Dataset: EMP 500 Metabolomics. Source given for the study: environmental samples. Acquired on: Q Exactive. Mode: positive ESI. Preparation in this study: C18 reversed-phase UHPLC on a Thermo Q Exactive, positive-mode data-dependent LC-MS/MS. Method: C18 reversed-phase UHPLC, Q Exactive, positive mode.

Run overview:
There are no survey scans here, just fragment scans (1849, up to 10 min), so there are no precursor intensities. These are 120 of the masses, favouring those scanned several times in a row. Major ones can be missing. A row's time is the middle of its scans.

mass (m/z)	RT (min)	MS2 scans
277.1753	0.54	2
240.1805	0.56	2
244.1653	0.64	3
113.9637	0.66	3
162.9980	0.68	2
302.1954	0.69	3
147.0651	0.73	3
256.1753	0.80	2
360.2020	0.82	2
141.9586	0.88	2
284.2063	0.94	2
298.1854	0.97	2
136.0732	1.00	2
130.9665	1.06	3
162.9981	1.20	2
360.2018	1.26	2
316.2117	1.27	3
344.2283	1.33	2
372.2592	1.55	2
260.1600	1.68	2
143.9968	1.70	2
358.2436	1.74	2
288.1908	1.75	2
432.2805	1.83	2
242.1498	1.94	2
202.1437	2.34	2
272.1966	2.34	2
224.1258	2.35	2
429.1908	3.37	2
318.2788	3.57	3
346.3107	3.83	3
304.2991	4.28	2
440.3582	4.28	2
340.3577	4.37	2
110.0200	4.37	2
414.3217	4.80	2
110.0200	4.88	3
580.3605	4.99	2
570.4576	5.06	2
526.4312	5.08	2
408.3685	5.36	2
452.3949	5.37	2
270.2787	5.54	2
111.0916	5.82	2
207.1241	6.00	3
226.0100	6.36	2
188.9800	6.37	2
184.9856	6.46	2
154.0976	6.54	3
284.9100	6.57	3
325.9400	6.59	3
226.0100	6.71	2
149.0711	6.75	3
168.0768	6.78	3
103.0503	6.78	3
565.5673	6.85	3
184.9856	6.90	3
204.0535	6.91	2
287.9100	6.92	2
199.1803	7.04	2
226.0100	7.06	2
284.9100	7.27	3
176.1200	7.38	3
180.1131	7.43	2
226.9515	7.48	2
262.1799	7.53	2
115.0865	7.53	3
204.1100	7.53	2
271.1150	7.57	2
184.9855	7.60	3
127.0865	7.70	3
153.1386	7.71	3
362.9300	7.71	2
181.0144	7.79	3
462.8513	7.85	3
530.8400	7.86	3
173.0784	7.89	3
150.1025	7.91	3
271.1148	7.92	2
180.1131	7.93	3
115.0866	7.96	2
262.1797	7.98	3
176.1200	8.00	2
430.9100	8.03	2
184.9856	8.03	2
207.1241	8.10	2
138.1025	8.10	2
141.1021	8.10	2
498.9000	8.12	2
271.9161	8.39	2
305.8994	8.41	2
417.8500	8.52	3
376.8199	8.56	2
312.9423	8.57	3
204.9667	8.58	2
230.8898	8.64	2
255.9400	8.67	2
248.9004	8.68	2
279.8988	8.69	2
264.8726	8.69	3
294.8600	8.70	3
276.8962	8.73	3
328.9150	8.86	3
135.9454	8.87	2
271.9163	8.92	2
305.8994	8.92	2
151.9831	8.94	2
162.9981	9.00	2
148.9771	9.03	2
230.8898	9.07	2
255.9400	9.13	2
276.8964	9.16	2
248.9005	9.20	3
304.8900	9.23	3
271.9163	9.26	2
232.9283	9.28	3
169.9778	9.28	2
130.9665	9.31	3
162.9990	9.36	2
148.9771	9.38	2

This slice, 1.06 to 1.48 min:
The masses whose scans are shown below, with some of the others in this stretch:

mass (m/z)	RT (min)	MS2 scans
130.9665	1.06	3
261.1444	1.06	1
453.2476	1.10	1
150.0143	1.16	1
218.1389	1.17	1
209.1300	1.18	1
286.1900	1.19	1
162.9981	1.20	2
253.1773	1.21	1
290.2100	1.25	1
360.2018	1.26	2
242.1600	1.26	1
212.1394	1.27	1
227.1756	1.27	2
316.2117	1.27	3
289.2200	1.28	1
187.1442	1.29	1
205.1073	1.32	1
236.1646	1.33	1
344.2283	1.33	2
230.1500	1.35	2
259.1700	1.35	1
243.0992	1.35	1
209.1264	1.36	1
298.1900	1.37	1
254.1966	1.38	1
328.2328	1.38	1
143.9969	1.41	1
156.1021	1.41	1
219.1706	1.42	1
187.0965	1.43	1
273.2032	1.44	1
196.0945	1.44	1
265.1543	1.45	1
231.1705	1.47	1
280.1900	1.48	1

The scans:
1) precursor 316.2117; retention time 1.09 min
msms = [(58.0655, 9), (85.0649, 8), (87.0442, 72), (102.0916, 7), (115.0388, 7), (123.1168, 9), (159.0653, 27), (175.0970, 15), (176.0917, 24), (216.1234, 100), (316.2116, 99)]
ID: Likely formula C16H29NO5 ([M+H]+, ion C16H30NO5+).
Assigned peaks:
  m/z 316.2116 C16H30NO5+ precursor
  m/z 216.1234 C10H18NO4+
  m/z 176.0917 C7H14NO4+
  m/z 175.0970 C8H15O4+
  m/z 159.0653 C7H11O4+
  m/z 123.1168 C9H15+
  m/z 115.0388 C5H7O3+
  m/z 102.0916 C5H12NO+
  m/z 87.0442 C4H7O2+
  m/z 85.0649 C5H9O+
  m/z 58.0655 C3H8N+
Possible structures for C16H29NO5 [M+H]+ (probability):
  0.49 COC(=O)CCC(=O)OCCN1C(C)(C)CC(O)CC1(C)C
  0.06 C=C(CC(=O)OC)OOCCN1C(C)(C)CC(O)CC1(C)C
  0.03 COC(=O)CCC(=O)OCCN1C(C)(C)CCC(O)C1(C)C
  0.42 something else

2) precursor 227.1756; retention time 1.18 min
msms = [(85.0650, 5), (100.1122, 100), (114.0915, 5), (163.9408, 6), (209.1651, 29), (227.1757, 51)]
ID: Ion formula C12H23N2O2+; adduct and structure open.
Assigned peaks:
  m/z 227.1757 C12H23N2O2+ precursor
  m/z 209.1651 C12H21N2O+ (H2O lost)
  m/z 114.0915 C6H12NO+
  m/z 100.1122 C6H14N+
  m/z 85.0650 C5H9O+

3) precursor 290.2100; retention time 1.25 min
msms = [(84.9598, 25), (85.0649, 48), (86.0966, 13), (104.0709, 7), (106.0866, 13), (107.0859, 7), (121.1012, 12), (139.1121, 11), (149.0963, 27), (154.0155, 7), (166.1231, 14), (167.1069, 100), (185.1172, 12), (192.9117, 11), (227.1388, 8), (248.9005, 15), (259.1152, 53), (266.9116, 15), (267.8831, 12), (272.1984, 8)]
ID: Small ions: 166.1231 C10H16NO+, 149.0963 C10H13O+, 139.1121 C9H15O+, 121.1012 C9H13+, 107.0859 C8H11+, 106.0866 C4H12NO2+, 104.0709 C4H10NO2+, 86.0966 C5H12N+, 85.0649 C5H9O+. No formula scored well. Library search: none.

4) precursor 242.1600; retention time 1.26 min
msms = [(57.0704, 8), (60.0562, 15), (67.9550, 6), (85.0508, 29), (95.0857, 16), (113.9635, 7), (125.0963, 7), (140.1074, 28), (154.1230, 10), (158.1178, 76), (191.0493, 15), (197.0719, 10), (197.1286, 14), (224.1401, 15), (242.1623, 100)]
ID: No formula scored well. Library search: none.

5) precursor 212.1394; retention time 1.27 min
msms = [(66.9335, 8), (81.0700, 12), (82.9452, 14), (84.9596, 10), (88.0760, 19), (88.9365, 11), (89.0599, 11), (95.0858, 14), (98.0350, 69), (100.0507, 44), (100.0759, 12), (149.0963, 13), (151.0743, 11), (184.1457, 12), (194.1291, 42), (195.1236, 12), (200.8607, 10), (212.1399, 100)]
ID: Likely formula C10H17N3O2 ([M+H]+, ion C10H18N3O2+).
Assigned peaks:
  m/z 212.1399 C10H18N3O2+ precursor
  m/z 194.1291 C10H16N3O+ (H2O lost)
  m/z 151.0743 C7H9N3O+•
  m/z 100.0759 C5H10NO+
  m/z 100.0507 C3H6N3O+
  m/z 98.0350 C3H4N3O+
  m/z 95.0858 C7H11+
  m/z 88.0760 C4H10NO+
  m/z 81.0700 C6H9+

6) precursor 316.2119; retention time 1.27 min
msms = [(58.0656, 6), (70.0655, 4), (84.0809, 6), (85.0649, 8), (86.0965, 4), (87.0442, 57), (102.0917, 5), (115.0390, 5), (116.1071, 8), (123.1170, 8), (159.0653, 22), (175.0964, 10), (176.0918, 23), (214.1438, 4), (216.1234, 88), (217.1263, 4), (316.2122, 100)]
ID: Likely formula C16H29NO5 ([M+H]+, ion C16H30NO5+).
Assigned peaks:
  m/z 316.2122 C16H30NO5+ precursor
  m/z 216.1234 C10H18NO4+
  m/z 214.1438 C11H20NO3+
  m/z 176.0918 C7H14NO4+
  m/z 175.0964 C8H15O4+
  m/z 159.0653 C7H11O4+
  m/z 123.1170 C9H15+
  m/z 116.1071 C6H14NO+
  m/z 115.0390 C5H7O3+
  m/z 102.0917 C5H12NO+
  m/z 87.0442 C4H7O2+
  m/z 86.0965 C5H12N+
  m/z 85.0649 C5H9O+
  m/z 84.0809 C5H10N+
  m/z 70.0655 C4H8N+
  m/z 58.0656 C3H8N+
Possible structures for C16H29NO5 [M+H]+ (probability):
  0.49 COC(=O)CCC(=O)OCCN1C(C)(C)CC(O)CC1(C)C
  0.06 C=C(CC(=O)OC)OOCCN1C(C)(C)CC(O)CC1(C)C
  0.03 COC(=O)CCC(=O)OCCN1C(C)(C)CCC(O)C1(C)C
  0.42 something else

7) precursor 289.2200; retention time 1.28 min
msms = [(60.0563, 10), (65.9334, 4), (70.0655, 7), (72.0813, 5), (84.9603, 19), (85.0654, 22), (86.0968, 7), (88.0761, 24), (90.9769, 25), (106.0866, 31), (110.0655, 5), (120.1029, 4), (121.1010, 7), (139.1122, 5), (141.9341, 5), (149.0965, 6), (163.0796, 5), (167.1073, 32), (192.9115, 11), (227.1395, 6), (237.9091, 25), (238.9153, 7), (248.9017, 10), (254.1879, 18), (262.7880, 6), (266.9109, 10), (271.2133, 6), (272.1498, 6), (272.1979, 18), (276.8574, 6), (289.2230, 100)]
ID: Small ions: 106.0866 C4H12NO2+, 88.0761 C4H10NO+, 86.0968 C5H12N+, 85.0654 C5H9O+, 72.0813 C4H10N+, 70.0655 C4H8N+. No formula scored well. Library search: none.

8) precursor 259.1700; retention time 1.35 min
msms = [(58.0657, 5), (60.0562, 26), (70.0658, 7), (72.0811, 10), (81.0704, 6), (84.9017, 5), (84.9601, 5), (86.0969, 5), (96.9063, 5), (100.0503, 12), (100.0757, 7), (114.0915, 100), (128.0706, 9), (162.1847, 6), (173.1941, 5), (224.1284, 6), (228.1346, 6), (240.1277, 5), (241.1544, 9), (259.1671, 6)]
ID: Small ions: 81.0704 C6H9+, 72.0811 C4H10N+, 70.0658 C4H8N+. No formula scored well. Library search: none.

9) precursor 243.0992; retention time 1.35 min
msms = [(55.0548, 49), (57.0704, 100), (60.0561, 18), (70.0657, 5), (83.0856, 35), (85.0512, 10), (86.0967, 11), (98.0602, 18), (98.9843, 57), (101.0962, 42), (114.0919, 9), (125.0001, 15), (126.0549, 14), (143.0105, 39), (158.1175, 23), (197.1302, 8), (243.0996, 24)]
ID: Small ions: 126.0549 C6H8NO2+, 114.0919 C6H12NO+, 101.0962 C6H13O+, 98.0602 C5H8NO+, 86.0967 C5H12N+, 83.0856 C6H11+, 57.0704 C4H9+, 55.0548 C4H7+. No formula scored well. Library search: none.

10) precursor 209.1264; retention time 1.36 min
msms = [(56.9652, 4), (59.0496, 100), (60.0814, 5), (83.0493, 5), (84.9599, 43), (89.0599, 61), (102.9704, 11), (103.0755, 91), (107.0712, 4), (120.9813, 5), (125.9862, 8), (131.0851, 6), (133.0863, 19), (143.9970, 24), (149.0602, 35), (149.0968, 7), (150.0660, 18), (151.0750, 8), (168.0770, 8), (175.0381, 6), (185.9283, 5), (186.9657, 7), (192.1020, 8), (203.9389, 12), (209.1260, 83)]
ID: Ion formula probably C9H18N2NaO2+.
Assigned peaks:
  m/z 209.1260 C9H18N2NaO2+ precursor
  m/z 103.0755 C5H11O2+
  m/z 83.0493 C5H7O+
  m/z 60.0814 C3H10N+
  m/z 59.0496 C3H7O+

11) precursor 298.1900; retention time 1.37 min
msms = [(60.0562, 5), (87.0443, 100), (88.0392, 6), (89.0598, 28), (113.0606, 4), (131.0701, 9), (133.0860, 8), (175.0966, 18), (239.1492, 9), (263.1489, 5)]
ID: Small ions: 133.0860 C6H13O3+, 89.0598 C4H9O2+, 88.0392 C3H6NO2+, 87.0443 C4H7O2+. No formula scored well. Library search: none.

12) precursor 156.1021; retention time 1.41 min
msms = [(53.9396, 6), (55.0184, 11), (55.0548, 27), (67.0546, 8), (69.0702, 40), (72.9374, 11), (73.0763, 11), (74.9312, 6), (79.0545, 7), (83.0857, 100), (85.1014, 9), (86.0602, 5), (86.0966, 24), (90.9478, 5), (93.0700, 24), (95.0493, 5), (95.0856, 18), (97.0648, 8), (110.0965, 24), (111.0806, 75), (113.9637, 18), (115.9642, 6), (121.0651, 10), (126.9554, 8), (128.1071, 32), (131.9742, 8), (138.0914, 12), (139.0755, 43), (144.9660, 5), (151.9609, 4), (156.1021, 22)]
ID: Ion formula C8H14NO2+; adduct and structure open.
Assigned peaks:
  m/z 156.1021 C8H14NO2+ precursor
  m/z 139.0755 C8H11O2+ (NH3 lost)
  m/z 138.0914 C8H12NO+ (H2O lost)
  m/z 128.1071 C7H14NO+ (CO lost)
  m/z 121.0651 C8H9O+ (H2O + NH3 lost)
  m/z 111.0806 C7H11O+ (CH3NO lost)
  m/z 110.0965 C7H12N+ (CH2O2 lost)
  m/z 97.0648 C6H9O+ (C2H5NO lost)
  m/z 95.0856 C7H11+ (CH3NO2 lost)
  m/z 95.0493 C6H7O+ (C2H7NO lost)
  m/z 93.0700 C7H9+ (CH5NO2 lost)
  m/z 86.0966 C5H12N+ (C3H2O2 lost)
  m/z 86.0602 C4H8NO+ (C4H6O lost)
  m/z 85.1014 C6H13+ (C2HNO2 lost)
  m/z 83.0857 C6H11+ (C2H3NO2 lost)
  m/z 79.0545 C6H7+ (C2H7NO2 lost)
  m/z 69.0702 C5H9+ (C3H5NO2 lost)
  m/z 67.0546 C5H7+ (C3H7NO2 lost)
  m/z 55.0548 C4H7+
  m/z 55.0184 C3H3O+

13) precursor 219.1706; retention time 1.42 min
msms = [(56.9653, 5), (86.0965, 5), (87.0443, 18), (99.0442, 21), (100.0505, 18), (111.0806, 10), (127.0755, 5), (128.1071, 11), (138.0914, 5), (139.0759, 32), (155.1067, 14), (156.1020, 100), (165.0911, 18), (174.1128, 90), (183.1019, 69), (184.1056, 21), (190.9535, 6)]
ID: Likely formula C10H19NO3 ([M+NH4]+, ion C10H23N2O3+).
Assigned peaks:
  m/z 174.1128 C8H16NO3+ (C2H7N lost)
  m/z 156.1020 C8H14NO2+
  m/z 155.1067 C9H15O2+
  m/z 138.0914 C8H12NO+
  m/z 128.1071 C7H14NO+ (C3H9NO2 lost)
  m/z 127.0755 C7H11O2+
  m/z 111.0806 C7H11O+
  m/z 99.0442 C5H7O2+
  m/z 87.0443 C4H7O2+
  m/z 86.0965 C5H12N+

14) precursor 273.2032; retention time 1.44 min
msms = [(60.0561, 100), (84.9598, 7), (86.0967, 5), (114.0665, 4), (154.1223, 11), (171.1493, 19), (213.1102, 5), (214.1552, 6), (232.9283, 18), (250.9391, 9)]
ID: No formula scored well. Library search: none.

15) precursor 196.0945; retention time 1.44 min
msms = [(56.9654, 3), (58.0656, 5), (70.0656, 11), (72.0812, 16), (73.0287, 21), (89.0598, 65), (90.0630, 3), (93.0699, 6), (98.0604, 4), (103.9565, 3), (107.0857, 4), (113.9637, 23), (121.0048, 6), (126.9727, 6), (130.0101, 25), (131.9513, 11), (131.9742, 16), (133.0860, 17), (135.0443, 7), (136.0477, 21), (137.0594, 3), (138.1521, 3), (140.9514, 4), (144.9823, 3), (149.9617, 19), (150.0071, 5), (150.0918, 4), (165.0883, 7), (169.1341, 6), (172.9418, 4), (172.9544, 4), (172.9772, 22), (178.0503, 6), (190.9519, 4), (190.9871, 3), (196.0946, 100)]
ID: Ion formula probably C8H15NNaO3+. A better scan would help confirm this.

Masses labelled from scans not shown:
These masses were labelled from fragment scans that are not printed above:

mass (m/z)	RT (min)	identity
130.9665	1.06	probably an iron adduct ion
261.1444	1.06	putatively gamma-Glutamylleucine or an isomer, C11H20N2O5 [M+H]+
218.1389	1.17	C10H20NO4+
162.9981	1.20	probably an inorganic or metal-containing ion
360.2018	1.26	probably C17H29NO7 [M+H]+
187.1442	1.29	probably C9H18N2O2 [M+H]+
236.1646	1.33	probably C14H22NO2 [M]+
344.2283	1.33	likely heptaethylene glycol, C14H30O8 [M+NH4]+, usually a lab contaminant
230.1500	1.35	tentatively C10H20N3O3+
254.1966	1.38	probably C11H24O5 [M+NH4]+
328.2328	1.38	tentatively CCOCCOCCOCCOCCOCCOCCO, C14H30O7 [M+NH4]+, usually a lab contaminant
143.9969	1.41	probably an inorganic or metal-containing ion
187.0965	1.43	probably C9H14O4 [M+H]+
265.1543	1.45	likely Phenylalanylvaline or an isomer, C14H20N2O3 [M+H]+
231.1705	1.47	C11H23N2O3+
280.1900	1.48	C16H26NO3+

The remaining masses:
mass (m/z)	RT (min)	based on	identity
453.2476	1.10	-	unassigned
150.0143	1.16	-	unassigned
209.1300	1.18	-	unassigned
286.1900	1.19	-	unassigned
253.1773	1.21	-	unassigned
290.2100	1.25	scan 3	unassigned
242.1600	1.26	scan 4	unassigned
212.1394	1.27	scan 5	probably C10H17N3O2 [M+H]+
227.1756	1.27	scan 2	C12H23N2O2+
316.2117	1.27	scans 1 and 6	probably C16H29NO5 [M+H]+
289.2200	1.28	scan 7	unassigned
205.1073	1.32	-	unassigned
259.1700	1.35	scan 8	unassigned
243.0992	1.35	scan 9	unassigned
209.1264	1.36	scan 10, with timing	probably [M+Na]+ of the molecule that gives 187.1442 (C9H18N2O2)
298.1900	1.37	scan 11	unassigned
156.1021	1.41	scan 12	C8H14NO2+
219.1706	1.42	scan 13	probably C10H19NO3 [M+NH4]+
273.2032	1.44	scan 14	unassigned
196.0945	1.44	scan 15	tentatively C8H15NNaO3+

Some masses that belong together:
- At 1.29 min, 2 masses probably come from one molecule, C9H18N2O2: 187.1442 [M+H]+ and 209.1264 [M+Na]+.